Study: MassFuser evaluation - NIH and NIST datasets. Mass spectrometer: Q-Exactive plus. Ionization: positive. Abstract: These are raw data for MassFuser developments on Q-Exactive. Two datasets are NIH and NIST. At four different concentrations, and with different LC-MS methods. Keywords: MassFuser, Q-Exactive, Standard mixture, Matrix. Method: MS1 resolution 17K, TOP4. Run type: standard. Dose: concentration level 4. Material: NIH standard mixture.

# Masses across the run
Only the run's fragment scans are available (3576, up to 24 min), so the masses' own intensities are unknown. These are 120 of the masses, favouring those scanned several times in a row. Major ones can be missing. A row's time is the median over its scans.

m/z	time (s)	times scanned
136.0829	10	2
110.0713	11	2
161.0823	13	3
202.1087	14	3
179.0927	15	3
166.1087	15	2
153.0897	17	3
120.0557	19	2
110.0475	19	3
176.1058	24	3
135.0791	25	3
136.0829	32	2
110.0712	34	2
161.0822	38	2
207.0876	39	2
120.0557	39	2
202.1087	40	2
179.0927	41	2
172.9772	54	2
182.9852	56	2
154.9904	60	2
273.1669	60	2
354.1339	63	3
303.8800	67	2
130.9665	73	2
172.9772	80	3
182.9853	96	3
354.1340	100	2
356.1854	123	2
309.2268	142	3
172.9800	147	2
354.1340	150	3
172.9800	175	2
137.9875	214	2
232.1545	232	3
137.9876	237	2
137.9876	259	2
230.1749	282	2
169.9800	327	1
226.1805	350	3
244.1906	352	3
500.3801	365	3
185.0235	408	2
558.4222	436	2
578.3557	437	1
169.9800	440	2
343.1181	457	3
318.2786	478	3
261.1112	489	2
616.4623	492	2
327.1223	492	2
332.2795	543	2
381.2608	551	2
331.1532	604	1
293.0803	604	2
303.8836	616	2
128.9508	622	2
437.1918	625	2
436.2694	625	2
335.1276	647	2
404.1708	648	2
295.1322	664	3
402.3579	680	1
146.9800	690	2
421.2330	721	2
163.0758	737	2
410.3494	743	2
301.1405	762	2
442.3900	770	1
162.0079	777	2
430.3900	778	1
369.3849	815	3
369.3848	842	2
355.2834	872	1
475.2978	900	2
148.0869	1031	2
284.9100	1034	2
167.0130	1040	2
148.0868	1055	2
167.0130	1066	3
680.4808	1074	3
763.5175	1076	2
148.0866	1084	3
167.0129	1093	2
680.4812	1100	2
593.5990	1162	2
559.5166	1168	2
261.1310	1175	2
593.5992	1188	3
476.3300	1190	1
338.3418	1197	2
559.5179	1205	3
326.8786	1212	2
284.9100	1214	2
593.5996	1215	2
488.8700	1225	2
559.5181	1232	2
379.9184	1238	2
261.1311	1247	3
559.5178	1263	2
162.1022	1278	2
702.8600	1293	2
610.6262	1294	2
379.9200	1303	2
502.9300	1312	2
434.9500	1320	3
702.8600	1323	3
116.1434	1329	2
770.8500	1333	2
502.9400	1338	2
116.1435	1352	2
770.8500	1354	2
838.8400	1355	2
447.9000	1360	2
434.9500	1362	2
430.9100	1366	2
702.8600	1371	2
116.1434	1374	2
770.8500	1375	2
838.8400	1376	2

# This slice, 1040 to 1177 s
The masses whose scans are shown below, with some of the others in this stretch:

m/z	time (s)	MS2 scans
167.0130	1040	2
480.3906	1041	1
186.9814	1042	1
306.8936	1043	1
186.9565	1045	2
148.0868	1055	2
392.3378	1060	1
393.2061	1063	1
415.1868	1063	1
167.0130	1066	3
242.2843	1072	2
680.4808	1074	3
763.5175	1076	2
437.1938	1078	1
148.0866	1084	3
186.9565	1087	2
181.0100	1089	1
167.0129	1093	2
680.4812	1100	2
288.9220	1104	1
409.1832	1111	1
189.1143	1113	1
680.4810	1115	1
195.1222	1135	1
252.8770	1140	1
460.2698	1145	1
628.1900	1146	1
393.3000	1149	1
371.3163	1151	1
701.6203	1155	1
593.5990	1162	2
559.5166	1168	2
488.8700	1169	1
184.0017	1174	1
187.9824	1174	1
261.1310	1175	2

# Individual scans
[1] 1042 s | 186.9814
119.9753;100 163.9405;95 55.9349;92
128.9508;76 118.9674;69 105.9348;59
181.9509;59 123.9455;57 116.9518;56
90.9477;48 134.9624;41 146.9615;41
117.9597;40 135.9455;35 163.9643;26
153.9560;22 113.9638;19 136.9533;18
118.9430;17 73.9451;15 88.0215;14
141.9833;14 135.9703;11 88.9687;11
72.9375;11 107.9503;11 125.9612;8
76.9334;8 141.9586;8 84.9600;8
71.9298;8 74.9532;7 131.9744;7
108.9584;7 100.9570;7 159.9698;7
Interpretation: Reads as inorganic or metal-containing ion. Confidence 0.80.

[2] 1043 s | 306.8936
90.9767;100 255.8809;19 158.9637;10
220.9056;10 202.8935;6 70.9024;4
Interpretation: Reads as inorganic or metal-containing ion. Confidence 0.80.

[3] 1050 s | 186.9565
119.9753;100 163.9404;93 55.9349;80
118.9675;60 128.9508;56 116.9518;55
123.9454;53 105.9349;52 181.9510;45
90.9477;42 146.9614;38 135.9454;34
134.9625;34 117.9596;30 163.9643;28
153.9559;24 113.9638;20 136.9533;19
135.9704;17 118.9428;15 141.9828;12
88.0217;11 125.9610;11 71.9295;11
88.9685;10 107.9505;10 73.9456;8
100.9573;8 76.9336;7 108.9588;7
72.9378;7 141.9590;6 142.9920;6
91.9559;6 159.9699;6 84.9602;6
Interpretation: Reads as inorganic or metal-containing ion. Confidence 0.80.

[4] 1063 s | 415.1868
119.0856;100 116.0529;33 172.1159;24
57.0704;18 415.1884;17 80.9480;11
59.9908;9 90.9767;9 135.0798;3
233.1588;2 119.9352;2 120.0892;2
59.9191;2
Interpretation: Ion formula probably C18H36N2NaOS3+. This ion alone may not settle the call. Confidence 0.56.
Fragment ions:
  m/z 57.0704 C4H9+
  m/z 59.9908 CH2NS+
  m/z 116.0529 C5H10NS+
  m/z 119.0856 C9H11+
  m/z 172.1159 C9H18NS+
  m/z 415.1884 C18H36N2NaOS3+ (precursor)

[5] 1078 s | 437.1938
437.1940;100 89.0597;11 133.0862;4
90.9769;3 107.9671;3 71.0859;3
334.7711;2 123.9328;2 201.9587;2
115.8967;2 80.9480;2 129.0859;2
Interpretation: Ion formula probably C24H30NaO6+.

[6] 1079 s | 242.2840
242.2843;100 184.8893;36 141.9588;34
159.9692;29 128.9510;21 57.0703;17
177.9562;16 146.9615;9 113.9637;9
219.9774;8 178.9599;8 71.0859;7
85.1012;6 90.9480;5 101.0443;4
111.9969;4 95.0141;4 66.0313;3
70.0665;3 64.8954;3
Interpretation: Ion formula C16H36N+; adduct and structure open. Much of the strong signal is not assigned to this ion.

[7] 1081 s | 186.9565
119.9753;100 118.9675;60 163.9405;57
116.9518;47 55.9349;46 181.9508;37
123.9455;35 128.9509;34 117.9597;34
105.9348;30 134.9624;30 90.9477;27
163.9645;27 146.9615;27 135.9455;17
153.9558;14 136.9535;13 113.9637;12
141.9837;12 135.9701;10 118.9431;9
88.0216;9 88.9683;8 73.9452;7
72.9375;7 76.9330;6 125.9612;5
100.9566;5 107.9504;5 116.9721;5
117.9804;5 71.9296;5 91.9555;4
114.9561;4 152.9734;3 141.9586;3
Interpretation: Reads as inorganic or metal-containing ion. Confidence 0.80.

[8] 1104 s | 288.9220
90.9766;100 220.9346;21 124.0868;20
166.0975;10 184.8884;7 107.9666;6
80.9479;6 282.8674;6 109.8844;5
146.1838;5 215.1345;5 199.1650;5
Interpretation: Reads as inorganic or metal-containing ion. Confidence 0.80.

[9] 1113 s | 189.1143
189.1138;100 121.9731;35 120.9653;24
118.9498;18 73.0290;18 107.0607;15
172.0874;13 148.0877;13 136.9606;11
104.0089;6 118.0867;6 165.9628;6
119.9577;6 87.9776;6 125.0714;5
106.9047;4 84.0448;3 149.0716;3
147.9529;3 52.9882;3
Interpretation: Ion formula probably C10H13N4+. May be an in-source fragment.

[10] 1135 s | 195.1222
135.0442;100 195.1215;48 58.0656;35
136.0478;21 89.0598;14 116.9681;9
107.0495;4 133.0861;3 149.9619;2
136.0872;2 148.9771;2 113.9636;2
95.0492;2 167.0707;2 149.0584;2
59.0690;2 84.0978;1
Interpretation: [M]+ of C11H16NO2; best candidate, uncertain: (4-carboxyphenyl)methyl-trimethylazanium, C[N+](C)(C)Cc1ccc(C(=O)O)cc1. The selected precursor is its M+1 isotope peak. Confidence 0.50.

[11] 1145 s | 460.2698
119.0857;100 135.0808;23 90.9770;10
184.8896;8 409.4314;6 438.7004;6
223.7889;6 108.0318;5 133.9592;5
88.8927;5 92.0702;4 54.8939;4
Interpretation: Tentative formulas, best first: C26H38NO6+, score 0.26.

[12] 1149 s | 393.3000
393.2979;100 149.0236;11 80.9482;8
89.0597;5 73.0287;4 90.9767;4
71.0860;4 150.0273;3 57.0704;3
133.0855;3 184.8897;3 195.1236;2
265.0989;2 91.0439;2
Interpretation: Likely formula C22H42O4 ([M+Na]+, ion C22H42NaO4+).

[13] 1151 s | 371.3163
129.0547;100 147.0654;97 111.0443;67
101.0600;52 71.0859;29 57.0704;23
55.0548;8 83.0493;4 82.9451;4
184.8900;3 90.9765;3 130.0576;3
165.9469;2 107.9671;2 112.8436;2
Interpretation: Comes out with scan 12, and together they fit one molecule, C22H42O4, as [M+Na]+ there and [M+H]+ here. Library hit: Di(2-ethylhexyl) adipate; C22H42O4; [M+H]+; CCCCC(CC)COC(=O)CCCCC(=O)OCC(CC)CCCC. No standard was run, so an isomer is possible. Compound class: Lipids and lipid-like molecules > Fatty Acyls.
Fragment ions:
  m/z 55.0548 C4H7+
  m/z 57.0704 C4H9+ from *CCCC
  m/z 71.0859 C5H11+
  m/z 83.0493 C5H7O+
  m/z 101.0600 C5H9O2+
  m/z 111.0443 C6H7O2+
  m/z 129.0547 C6H9O3+
  m/z 147.0654 C6H11O4+

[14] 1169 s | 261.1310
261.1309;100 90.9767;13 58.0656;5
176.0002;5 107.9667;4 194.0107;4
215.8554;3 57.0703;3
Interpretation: Unassigned.

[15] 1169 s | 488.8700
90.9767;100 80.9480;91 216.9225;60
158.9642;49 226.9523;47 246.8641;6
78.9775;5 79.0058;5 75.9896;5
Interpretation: Reads as inorganic or metal-containing ion. Confidence 0.80.

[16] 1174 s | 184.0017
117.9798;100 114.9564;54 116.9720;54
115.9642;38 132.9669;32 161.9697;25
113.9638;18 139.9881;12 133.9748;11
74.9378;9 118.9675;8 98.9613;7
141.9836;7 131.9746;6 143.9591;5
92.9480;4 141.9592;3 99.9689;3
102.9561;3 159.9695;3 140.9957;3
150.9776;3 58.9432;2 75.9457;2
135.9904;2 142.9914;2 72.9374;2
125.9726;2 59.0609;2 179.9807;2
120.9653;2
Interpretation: Reads as inorganic or metal-containing ion. Confidence 0.80.

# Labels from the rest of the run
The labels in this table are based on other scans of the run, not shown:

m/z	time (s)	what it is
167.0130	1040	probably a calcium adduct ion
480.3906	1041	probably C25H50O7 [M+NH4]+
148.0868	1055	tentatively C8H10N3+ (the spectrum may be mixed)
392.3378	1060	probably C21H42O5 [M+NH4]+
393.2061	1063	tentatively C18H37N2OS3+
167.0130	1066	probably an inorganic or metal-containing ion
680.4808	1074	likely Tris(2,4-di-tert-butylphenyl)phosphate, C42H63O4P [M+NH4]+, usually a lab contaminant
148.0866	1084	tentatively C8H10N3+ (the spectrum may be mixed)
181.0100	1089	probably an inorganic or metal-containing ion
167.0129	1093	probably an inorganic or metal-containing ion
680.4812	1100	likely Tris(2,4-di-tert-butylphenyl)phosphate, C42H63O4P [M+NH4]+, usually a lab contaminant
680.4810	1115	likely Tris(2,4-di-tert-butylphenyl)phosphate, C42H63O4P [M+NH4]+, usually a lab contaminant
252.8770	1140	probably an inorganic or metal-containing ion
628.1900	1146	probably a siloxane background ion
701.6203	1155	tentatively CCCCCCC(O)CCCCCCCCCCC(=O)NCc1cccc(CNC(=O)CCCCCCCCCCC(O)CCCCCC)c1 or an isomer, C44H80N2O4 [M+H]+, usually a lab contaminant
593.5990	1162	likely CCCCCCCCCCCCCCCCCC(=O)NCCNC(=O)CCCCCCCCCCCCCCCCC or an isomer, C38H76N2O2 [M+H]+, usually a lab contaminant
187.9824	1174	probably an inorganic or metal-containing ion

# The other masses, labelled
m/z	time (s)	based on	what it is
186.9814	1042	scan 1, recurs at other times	probably an inorganic or metal-containing ion (perhaps background, or a peak's tail)
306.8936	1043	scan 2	probably an inorganic or metal-containing ion
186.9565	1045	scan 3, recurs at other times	probably an inorganic or metal-containing ion (perhaps background, or a peak's tail)
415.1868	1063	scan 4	tentatively C18H36N2NaOS3+
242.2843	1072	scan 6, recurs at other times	probably C16H36N+ (the spectrum may be mixed) (perhaps background, or a peak's tail)
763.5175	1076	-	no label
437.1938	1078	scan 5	tentatively C24H30NaO6+
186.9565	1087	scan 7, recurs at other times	probably an inorganic or metal-containing ion (perhaps background, or a peak's tail)
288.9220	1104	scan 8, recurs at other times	probably an inorganic or metal-containing ion (perhaps background, or a peak's tail)
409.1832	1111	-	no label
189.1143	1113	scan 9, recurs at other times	tentatively C10H13N4+ (perhaps background, or a peak's tail)
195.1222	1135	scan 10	perhaps an isotope peak of C11H16NO2+
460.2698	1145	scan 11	no label
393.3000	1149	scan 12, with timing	probably [M+Na]+ of the molecule that gives 371.3163 (putatively Di(2-ethylhexyl) adipate), usually a lab contaminant
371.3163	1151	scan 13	putatively Di(2-ethylhexyl) adipate, C22H42O4 [M+H]+, usually a lab contaminant
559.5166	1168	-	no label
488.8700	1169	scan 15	probably an inorganic or metal-containing ion
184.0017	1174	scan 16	probably an inorganic or metal-containing ion
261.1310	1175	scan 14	no label

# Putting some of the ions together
- At 1151 s, 2 masses probably come from one molecule, putatively Di(2-ethylhexyl) adipate (C22H42O4), usually a lab contaminant: 371.3163 [M+H]+ and 393.3000 [M+Na]+.